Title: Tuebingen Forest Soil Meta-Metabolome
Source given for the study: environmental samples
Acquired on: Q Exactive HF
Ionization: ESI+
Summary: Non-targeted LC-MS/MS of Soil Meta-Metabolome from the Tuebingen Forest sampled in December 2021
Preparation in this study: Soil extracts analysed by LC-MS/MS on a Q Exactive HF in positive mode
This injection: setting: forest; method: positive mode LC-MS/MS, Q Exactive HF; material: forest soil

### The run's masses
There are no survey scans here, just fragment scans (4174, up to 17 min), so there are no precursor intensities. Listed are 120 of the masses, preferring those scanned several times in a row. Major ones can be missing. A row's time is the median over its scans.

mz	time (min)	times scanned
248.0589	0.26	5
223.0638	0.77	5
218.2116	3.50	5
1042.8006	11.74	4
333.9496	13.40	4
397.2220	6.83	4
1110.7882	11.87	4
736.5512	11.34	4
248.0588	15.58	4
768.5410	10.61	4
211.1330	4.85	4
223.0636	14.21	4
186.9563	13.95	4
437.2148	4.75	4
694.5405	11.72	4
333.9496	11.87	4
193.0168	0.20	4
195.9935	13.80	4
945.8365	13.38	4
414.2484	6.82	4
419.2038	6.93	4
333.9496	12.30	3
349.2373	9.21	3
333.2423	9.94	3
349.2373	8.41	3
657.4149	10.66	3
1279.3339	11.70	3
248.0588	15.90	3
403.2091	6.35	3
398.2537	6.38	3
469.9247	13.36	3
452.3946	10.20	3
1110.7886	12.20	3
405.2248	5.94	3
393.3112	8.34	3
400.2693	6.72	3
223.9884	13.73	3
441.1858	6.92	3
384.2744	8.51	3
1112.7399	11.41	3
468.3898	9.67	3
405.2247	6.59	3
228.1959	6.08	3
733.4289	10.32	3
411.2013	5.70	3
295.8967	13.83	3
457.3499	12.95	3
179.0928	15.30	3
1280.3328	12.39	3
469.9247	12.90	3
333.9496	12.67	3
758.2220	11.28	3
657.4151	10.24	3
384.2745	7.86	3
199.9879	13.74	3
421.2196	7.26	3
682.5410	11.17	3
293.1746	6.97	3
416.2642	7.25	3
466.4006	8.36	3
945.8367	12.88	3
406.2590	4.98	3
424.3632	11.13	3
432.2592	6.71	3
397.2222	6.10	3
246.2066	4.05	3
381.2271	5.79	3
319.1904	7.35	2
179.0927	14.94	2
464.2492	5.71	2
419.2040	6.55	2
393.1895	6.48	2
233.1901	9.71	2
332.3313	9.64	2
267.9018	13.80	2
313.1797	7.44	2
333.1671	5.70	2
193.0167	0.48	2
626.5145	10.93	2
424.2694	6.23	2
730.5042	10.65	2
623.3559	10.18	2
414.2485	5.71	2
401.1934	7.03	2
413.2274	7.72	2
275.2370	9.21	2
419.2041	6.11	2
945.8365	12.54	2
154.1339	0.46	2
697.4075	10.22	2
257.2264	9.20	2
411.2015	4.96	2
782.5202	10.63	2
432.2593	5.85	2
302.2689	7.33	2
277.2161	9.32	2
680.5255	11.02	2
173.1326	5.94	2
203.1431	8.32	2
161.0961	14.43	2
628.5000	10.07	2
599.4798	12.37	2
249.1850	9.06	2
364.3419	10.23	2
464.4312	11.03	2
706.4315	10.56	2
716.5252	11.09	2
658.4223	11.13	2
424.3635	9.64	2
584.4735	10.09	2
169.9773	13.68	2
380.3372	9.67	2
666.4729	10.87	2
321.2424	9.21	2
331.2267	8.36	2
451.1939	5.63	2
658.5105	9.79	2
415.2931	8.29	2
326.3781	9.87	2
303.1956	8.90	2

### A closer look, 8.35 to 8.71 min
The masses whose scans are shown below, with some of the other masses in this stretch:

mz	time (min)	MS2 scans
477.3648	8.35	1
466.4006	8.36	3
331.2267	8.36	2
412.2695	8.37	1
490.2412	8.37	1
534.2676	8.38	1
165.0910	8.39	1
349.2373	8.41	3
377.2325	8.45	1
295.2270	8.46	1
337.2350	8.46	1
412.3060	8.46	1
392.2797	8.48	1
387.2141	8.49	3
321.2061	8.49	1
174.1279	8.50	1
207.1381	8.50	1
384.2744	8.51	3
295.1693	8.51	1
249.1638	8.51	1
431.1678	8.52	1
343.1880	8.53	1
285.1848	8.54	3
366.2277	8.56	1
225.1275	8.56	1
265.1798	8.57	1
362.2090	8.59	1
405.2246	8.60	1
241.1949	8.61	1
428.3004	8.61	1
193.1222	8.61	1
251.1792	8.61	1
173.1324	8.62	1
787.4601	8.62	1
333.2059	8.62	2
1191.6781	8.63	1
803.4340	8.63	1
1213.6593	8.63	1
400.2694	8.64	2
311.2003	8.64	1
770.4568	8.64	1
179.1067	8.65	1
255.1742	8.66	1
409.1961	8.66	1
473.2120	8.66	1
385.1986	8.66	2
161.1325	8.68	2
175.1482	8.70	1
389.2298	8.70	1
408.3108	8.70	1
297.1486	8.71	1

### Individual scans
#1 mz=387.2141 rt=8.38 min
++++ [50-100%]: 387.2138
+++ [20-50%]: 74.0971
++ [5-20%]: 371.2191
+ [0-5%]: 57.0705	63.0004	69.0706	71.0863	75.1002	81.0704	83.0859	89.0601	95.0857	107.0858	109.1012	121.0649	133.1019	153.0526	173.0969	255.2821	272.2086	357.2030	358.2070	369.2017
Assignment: C21H32NaO5+; most likely C21H32O5 as [M+Na]+. No structure assigned.

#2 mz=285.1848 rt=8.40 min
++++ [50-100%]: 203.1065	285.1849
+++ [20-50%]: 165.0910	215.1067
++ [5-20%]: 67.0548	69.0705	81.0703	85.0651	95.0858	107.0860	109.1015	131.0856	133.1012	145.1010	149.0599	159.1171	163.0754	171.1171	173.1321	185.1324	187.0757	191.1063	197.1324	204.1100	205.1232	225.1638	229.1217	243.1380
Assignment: The ion is C19H25O2+.
Peak formulas, by exact mass:
  67.0548 C5H7+
  69.0705 C5H9+
  81.0703 C6H9+
  85.0651 C5H9O+
  95.0858 C7H11+
  107.0860 C8H11+
  109.1015 C8H13+
  131.0856 C10H11+
  145.1010 C11H13+
  149.0599 C9H9O2+
  159.1171 C12H15+
  163.0754 C10H11O2+
  165.0910 C10H13O2+
  171.1171 C13H15+
  173.1321 C13H17+
  185.1324 C14H17+
  187.0757 C12H11O2+ (loss of C7H14)
  191.1063 C12H15O2+ (loss of C7H10)
  197.1324 C15H17+ (loss of C4H8O2)
  203.1065 C13H15O2+ (loss of C6H10)
  205.1232 C13H17O2+ (loss of C6H8)
  215.1067 C14H15O2+ (loss of C5H10)
  225.1638 C17H21+ (loss of C2H4O2)
  243.1380 C16H19O2+ (loss of C3H6)
  285.1849 C19H25O2+ (precursor)

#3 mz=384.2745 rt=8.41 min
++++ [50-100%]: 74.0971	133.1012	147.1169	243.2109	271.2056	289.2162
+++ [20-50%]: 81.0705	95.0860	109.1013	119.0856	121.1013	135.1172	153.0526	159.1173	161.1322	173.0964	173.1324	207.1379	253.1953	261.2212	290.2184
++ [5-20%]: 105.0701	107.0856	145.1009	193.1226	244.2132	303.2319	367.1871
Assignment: The ion is C21H38NO5+.
Peak formulas, by exact mass:
  81.0705 C6H9+
  95.0860 C7H11+
  105.0701 C8H9+
  107.0856 C8H11+
  109.1013 C8H13+
  119.0856 C9H11+
  135.1172 C10H15+
  145.1009 C11H13+
  147.1169 C11H15+
  159.1173 C12H15+
  161.1322 C12H17+
  173.0964 C12H13O+
  173.1324 C13H17+
  193.1226 C12H17O2+
  207.1379 C13H19O2+
  243.2109 C18H27+
  253.1953 C19H25+
  261.2212 C18H29O+
  271.2056 C19H27O+
  289.2162 C19H29O2+
  303.2319 C20H31O2+

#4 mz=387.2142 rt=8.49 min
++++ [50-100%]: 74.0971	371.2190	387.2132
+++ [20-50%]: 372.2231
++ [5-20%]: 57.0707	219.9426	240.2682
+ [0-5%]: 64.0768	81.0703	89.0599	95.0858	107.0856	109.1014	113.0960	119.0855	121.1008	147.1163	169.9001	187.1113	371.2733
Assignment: Tentative composition C21H32NaO5+. This scan alone may not settle the call.

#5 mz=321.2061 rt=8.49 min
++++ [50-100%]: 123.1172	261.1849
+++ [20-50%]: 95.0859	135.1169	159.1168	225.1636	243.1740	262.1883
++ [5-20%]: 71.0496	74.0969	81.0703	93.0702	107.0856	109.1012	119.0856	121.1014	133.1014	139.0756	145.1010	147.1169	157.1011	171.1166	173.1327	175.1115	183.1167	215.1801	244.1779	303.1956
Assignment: C19H29O4+; most likely C19H28O4 as [M+H]+. No structure assigned.
Peak formulas, by exact mass:
  71.0496 C4H7O+
  81.0703 C6H9+
  93.0702 C7H9+
  95.0859 C7H11+
  107.0856 C8H11+
  109.1012 C8H13+
  119.0856 C9H11+
  123.1172 C9H15+
  135.1169 C10H15+
  139.0756 C8H11O2+
  145.1010 C11H13+
  147.1169 C11H15+
  157.1011 C12H13+
  159.1168 C12H15+
  171.1166 C13H15+
  173.1327 C13H17+
  175.1115 C12H15O+
  215.1801 C16H23+
  225.1636 C17H21+
  243.1740 C17H23O+ (loss of C2H6O3)
  261.1849 C17H25O2+ (loss of C2H4O2)
  303.1956 C19H27O3+ (loss of H2O)

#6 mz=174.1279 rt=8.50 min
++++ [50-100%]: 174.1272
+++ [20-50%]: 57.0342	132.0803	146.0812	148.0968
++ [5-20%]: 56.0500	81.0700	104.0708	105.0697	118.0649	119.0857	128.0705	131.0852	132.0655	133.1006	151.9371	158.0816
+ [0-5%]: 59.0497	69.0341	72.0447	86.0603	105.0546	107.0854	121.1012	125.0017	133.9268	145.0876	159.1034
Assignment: Tentative composition C12H16N+.

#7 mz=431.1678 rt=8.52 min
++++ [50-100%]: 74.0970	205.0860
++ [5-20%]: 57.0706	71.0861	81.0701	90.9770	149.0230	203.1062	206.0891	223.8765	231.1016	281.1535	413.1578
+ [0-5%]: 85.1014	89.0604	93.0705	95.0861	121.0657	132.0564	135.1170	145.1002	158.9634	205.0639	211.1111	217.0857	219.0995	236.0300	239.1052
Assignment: Tentative composition C21H28NaO8+.
Peak formulas, by exact mass:
  57.0706 C4H9+
  71.0861 C5H11+
  81.0701 C6H9+
  89.0604 C4H9O2+
  149.0230 C8H5O3+
  203.1062 C13H15O2+
  205.0860 C12H13O3+
  217.0857 C13H13O3+
  231.1016 C14H15O3+
  281.1535 C19H21O2+
  413.1578 C21H26NaO7+ (loss of H2O)

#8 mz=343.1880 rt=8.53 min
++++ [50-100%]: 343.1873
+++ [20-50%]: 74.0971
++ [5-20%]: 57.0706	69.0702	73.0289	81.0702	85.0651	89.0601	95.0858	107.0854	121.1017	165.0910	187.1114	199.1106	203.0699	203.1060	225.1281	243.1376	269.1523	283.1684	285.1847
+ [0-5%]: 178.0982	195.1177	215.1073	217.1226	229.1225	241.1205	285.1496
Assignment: Elutes with scan 5, and together they fit one molecule, C19H28O4, as [M+H]+ there and [M+Na]+ here. That would make the ion C19H28NaO4+.
Peak formulas, by exact mass:
  57.0706 C4H9+
  69.0702 C5H9+
  73.0289 C3H5O2+
  81.0702 C6H9+
  85.0651 C5H9O+
  95.0858 C7H11+
  107.0854 C8H11+
  165.0910 C10H13O2+
  187.1114 C13H15O+
  199.1106 C12H16NaO+
  203.0699 C12H11O3+
  215.1073 C14H15O2+
  217.1226 C14H17O2+
  225.1281 C16H17O+
  229.1225 C15H17O2+
  241.1205 C14H18NaO2+
  243.1376 C16H19O2+
  269.1523 C16H22NaO2+ (loss of C3H6O2)
  283.1684 C17H24NaO2+ (loss of C2H4O2)
  285.1847 C19H25O2+
  343.1873 C19H28NaO4+ (precursor)

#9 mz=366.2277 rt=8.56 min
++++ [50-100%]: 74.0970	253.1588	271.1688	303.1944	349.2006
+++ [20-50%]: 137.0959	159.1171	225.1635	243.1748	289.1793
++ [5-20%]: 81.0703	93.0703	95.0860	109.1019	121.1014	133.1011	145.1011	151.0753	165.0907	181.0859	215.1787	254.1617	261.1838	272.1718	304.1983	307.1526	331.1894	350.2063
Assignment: The ion is C20H32NO5+.
Peak formulas, by exact mass:
  81.0703 C6H9+
  93.0703 C7H9+
  95.0860 C7H11+
  109.1019 C8H13+
  137.0959 C9H13O+
  145.1011 C11H13+
  151.0753 C9H11O2+
  159.1171 C12H15+
  165.0907 C10H13O2+
  181.0859 C10H13O3+
  225.1635 C17H21+
  243.1748 C17H23O+
  253.1588 C18H21O+

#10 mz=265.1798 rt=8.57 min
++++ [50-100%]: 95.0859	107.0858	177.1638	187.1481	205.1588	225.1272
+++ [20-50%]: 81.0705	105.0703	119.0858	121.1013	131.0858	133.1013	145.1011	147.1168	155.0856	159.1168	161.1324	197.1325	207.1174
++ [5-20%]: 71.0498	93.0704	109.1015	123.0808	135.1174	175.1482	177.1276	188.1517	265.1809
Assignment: C16H25O3+; most likely C16H24O3 as [M+H]+. No structure assigned.
Peak formulas, by exact mass:
  71.0498 C4H7O+
  81.0705 C6H9+
  93.0704 C7H9+
  95.0859 C7H11+
  105.0703 C8H9+
  107.0858 C8H11+
  109.1015 C8H13+
  119.0858 C9H11+
  123.0808 C8H11O+
  131.0858 C10H11+
  135.1174 C10H15+
  145.1011 C11H13+
  147.1168 C11H15+
  159.1168 C12H15+
  161.1324 C12H17+
  175.1482 C13H19+ (loss of C3H6O3)
  177.1276 C12H17O+ (loss of C4H8O2)
  177.1638 C13H21+ (loss of C3H4O3)
  187.1481 C14H19+ (loss of C2H6O3)
  197.1325 C15H17+
  205.1588 C14H21O+ (loss of C2H4O2)
  265.1809 C16H25O3+ (precursor)

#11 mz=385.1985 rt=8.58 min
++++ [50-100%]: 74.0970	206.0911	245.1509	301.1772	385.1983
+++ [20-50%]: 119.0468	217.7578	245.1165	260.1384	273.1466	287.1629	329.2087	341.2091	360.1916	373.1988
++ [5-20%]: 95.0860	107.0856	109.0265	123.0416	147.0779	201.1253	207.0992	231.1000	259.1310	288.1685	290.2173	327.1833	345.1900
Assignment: C21H30NaO5+; most likely C21H30O5 as [M+Na]+. No structure assigned. This scan alone may not settle the call.
Peak formulas, by exact mass:
  95.0860 C7H11+
  107.0856 C8H11+
  109.0265 C4H6NaO2+
  119.0468 C6H8NaO+
  123.0416 C5H8NaO2+
  147.0779 C8H12NaO+
  201.1253 C12H18NaO+
  207.0992 C10H16NaO3+
  231.1000 C12H16NaO3+
  245.1509 C14H22NaO2+
  259.1310 C14H20NaO3+
  260.1384 C14H21NaO3+•
  273.1466 C15H22NaO3+
  287.1629 C16H24NaO3+ (loss of C5H6O2)
  301.1772 C17H26NaO3+ (loss of C4H4O2)
  329.2087 C19H30NaO3+ (loss of C2O2)
  341.2091 C20H30NaO3+ (loss of CO2)
  360.1916 C19H29NaO5+•
  385.1983 C21H30NaO5+ (precursor)
Chance of each structure for C21H30O5 [M+Na]+:
  13% 18-hydroxycorticosterone, CC12CCC(=O)C=C1CCC1C2C(O)CC2(CO)C(C(=O)CO)CCC12
  87% not listed

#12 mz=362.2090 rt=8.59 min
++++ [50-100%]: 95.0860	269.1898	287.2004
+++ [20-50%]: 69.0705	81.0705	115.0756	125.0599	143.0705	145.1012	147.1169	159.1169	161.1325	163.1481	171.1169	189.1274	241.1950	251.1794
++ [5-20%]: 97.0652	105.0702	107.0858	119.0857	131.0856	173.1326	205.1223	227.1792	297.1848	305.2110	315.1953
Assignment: Low-mass fragments fit 173.1326 C13H17+, 171.1169 C13H15+, 163.1481 C12H19+, 161.1325 C12H17+, 159.1169 C12H15+, 147.1169 C11H15+, 145.1012 C11H13+, 143.0705 C7H11O3+, 131.0856 C10H11+, 125.0599 C7H9O2+, 119.0857 C9H11+, 115.0756 C6H11O2+, 107.0858 C8H11+, 105.0702 C8H9+, 97.0652 C6H9O+, 95.0860 C7H11+, 81.0705 C6H9+. No formula scored well. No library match.

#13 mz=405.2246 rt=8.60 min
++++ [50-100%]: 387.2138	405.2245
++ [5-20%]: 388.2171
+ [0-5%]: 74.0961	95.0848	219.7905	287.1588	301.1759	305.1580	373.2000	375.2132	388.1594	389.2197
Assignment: The ion is C21H34NaO6+. This scan alone may not settle the call.

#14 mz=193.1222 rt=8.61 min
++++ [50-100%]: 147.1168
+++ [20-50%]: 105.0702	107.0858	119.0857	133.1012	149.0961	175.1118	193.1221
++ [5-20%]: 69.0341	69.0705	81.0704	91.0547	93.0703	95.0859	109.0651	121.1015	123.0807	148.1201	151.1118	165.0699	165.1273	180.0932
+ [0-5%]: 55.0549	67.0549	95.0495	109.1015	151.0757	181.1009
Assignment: The ion is C12H17O2+.
Peak formulas, by exact mass:
  55.0549 C4H7+
  67.0549 C5H7+
  69.0341 C4H5O+
  69.0705 C5H9+
  81.0704 C6H9+
  91.0547 C7H7+
  93.0703 C7H9+
  95.0495 C6H7O+ (loss of C6H10O)
  95.0859 C7H11+ (loss of C5H6O2)
  105.0702 C8H9+ (loss of C4H8O2)
  107.0858 C8H11+ (loss of C4H6O2)
  109.0651 C7H9O+ (loss of C5H8O)
  109.1015 C8H13+ (loss of C4H4O2)
  119.0857 C9H11+ (loss of C3H6O2)
  123.0807 C8H11O+ (loss of C4H6O)
  147.1168 C11H15+ (loss of CH2O2)
  149.0961 C10H13O+ (loss of C2H4O)
  151.0757 C9H11O2+ (loss of C3H6)
  151.1118 C10H15O+ (loss of C2H2O)
  165.1273 C11H17O+ (loss of CO)
  175.1118 C12H15O+ (loss of H2O)
  193.1221 C12H17O2+ (precursor)

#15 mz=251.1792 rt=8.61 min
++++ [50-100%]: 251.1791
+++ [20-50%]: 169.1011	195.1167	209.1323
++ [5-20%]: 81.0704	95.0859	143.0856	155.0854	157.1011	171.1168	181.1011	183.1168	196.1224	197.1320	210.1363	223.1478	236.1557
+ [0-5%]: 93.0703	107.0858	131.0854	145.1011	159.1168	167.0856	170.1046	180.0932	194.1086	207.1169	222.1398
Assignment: The ion is C19H23+.
Peak formulas, by exact mass:
  81.0704 C6H9+
  93.0703 C7H9+
  95.0859 C7H11+
  107.0858 C8H11+
  131.0854 C10H11+
  143.0856 C11H11+
  145.1011 C11H13+
  155.0854 C12H11+ (loss of C7H12)
  157.1011 C12H13+ (loss of C7H10)
  159.1168 C12H15+ (loss of C7H8)
  167.0856 C13H11+ (loss of C6H12)
  169.1011 C13H13+ (loss of C6H10)
  171.1168 C13H15+ (loss of C6H8)
  181.1011 C14H13+ (loss of C5H10)
  183.1168 C14H15+ (loss of C5H8)
  195.1167 C15H15+ (loss of C4H8)
  197.1320 C15H17+ (loss of C4H6)
  207.1169 C16H15+ (loss of C3H8)
  209.1323 C16H17+ (loss of C3H6)
  223.1478 C17H19+ (loss of C2H4)
  236.1557 C18H20+•
  251.1791 C19H23+ (precursor)

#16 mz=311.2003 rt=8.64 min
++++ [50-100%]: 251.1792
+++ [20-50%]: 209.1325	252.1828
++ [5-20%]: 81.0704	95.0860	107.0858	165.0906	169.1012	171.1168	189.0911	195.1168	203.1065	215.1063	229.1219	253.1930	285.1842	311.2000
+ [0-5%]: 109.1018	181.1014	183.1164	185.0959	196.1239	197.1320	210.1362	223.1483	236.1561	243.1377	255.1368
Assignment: The ion is C21H27O2+.
Peak formulas, by exact mass:
  81.0704 C6H9+
  95.0860 C7H11+
  107.0858 C8H11+
  165.0906 C10H13O2+
  169.1012 C13H13+
  171.1168 C13H15+
  185.0959 C13H13O+
  189.0911 C12H13O2+
  195.1168 C15H15+
  203.1065 C13H15O2+
  209.1325 C16H17+
  215.1063 C14H15O2+ (loss of C7H12)
  223.1483 C17H19+ (loss of C4H8O2)
  229.1219 C15H17O2+ (loss of C6H10)
  251.1792 C19H23+ (loss of C2H4O2)
  311.2000 C21H27O2+ (precursor)

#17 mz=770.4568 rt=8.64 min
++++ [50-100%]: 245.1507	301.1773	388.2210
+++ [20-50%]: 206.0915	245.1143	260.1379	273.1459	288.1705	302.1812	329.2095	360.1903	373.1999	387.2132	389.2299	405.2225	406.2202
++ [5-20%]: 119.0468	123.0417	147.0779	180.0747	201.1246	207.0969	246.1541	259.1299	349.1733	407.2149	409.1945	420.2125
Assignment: No formula scored well. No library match.

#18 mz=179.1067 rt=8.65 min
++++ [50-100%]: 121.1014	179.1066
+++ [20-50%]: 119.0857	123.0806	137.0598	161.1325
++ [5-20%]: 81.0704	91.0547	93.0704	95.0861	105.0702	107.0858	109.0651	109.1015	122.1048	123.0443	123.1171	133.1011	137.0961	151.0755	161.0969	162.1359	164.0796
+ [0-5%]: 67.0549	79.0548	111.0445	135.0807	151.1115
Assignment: C11H15O2+; most likely C11H14O2 as [M+H]+. No structure assigned.
Peak formulas, by exact mass:
  67.0549 C5H7+
  79.0548 C6H7+
  81.0704 C6H9+ (loss of C5H6O2)
  91.0547 C7H7+ (loss of C4H8O2)
  93.0704 C7H9+ (loss of C4H6O2)
  95.0861 C7H11+ (loss of C4H4O2)
  105.0702 C8H9+ (loss of C3H6O2)
  107.0858 C8H11+ (loss of C3H4O2)
  109.0651 C7H9O+ (loss of C4H6O)
  109.1015 C8H13+ (loss of C3H2O2)
  111.0445 C6H7O2+ (loss of C5H8)
  119.0857 C9H11+ (loss of C2H4O2)
  123.0443 C7H7O2+ (loss of C4H8)
  123.0806 C8H11O+ (loss of C3H4O)
  123.1171 C9H15+ (loss of C2O2)
  135.0807 C9H11O+ (loss of C2H4O)
  137.0598 C8H9O2+ (loss of C3H6)
  137.0961 C9H13O+ (loss of C2H2O)
  151.0755 C9H11O2+ (loss of C2H4)
  151.1115 C10H15O+ (loss of CO)
  161.0969 C11H13O+ (loss of H2O)
  179.1066 C11H15O2+ (precursor)

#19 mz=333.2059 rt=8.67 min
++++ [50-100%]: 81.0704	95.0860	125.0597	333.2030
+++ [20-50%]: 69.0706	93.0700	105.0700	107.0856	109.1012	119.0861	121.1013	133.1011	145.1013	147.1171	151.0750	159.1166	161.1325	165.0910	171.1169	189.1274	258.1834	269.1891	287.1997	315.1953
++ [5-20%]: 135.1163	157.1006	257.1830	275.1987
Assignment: Mass differences fit H2O to 315.1953. Low-mass fragments fit 171.1169 C13H15+, 161.1325 C12H17+, 147.1171 C11H15+, 145.1013 C11H13+, 125.0597 C7H9O2+, 119.0861 C9H11+, 109.1012 C8H13+, 107.0856 C8H11+, 105.0700 C8H9+, 95.0860 C7H11+, 93.0700 C7H9+, 81.0704 C6H9+. No formula scored well. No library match.

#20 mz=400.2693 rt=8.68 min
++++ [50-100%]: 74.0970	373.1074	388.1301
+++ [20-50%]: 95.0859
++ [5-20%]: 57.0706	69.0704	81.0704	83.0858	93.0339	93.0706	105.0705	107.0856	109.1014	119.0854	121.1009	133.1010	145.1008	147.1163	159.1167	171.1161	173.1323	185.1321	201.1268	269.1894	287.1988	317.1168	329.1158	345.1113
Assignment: The ion is C21H38NO6+.
Peak formulas, by exact mass:
  57.0706 C4H9+
  69.0704 C5H9+
  81.0704 C6H9+
  83.0858 C6H11+
  93.0339 C6H5O+
  93.0706 C7H9+
  95.0859 C7H11+
  105.0705 C8H9+
  107.0856 C8H11+
  109.1014 C8H13+
  119.0854 C9H11+
  145.1008 C11H13+
  147.1163 C11H15+
  159.1167 C12H15+
  173.1323 C13H17+
  185.1321 C14H17+
  201.1268 C14H17O+

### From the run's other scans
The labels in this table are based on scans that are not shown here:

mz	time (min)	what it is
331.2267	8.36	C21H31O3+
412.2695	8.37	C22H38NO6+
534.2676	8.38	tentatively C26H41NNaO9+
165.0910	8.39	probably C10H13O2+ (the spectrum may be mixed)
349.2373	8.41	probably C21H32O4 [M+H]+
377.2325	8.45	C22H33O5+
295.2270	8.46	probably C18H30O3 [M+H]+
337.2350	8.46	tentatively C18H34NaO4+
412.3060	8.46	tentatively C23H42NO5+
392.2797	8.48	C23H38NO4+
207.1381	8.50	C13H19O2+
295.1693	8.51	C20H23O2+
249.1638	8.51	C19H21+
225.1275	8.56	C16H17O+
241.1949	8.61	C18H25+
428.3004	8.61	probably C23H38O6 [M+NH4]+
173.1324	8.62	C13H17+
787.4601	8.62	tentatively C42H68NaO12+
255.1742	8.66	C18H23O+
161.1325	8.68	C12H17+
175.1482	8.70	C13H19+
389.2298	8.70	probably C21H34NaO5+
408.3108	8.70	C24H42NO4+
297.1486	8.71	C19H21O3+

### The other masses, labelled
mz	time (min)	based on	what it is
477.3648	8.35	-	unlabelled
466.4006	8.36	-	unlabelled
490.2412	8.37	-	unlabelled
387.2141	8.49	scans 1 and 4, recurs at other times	probably C21H32O5 [M+Na]+ (perhaps background, or a peak's tail)
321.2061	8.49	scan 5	probably C19H28O4 [M+H]+
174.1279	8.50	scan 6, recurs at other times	tentatively C12H16N+ (perhaps background, or a peak's tail)
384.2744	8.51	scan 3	C21H38NO5+
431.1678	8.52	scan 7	tentatively C21H28NaO8+
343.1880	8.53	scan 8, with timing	probably [M+Na]+ of the molecule that gives 321.2061 (C19H28O4)
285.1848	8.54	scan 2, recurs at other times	C19H25O2+ (perhaps background, or a peak's tail)
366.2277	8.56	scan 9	C20H32NO5+
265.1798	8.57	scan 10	probably C16H24O3 [M+H]+
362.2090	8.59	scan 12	unlabelled
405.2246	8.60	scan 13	probably C21H34NaO6+
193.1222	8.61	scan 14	C12H17O2+
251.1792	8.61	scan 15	C19H23+
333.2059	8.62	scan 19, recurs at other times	unlabelled (perhaps background, or a peak's tail)
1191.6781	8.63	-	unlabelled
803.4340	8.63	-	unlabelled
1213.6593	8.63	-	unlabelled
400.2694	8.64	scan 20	C21H38NO6+
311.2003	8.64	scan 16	C21H27O2+
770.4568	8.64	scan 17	unlabelled
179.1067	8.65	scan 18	probably C11H14O2 [M+H]+
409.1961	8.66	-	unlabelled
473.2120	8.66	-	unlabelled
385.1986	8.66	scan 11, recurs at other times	probably C21H30O5 [M+Na]+ (perhaps background, or a peak's tail)

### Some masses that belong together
- At 8.49 min, 2 masses probably come from one molecule, C19H28O4: 321.2061 [M+H]+ and 343.1880 [M+Na]+.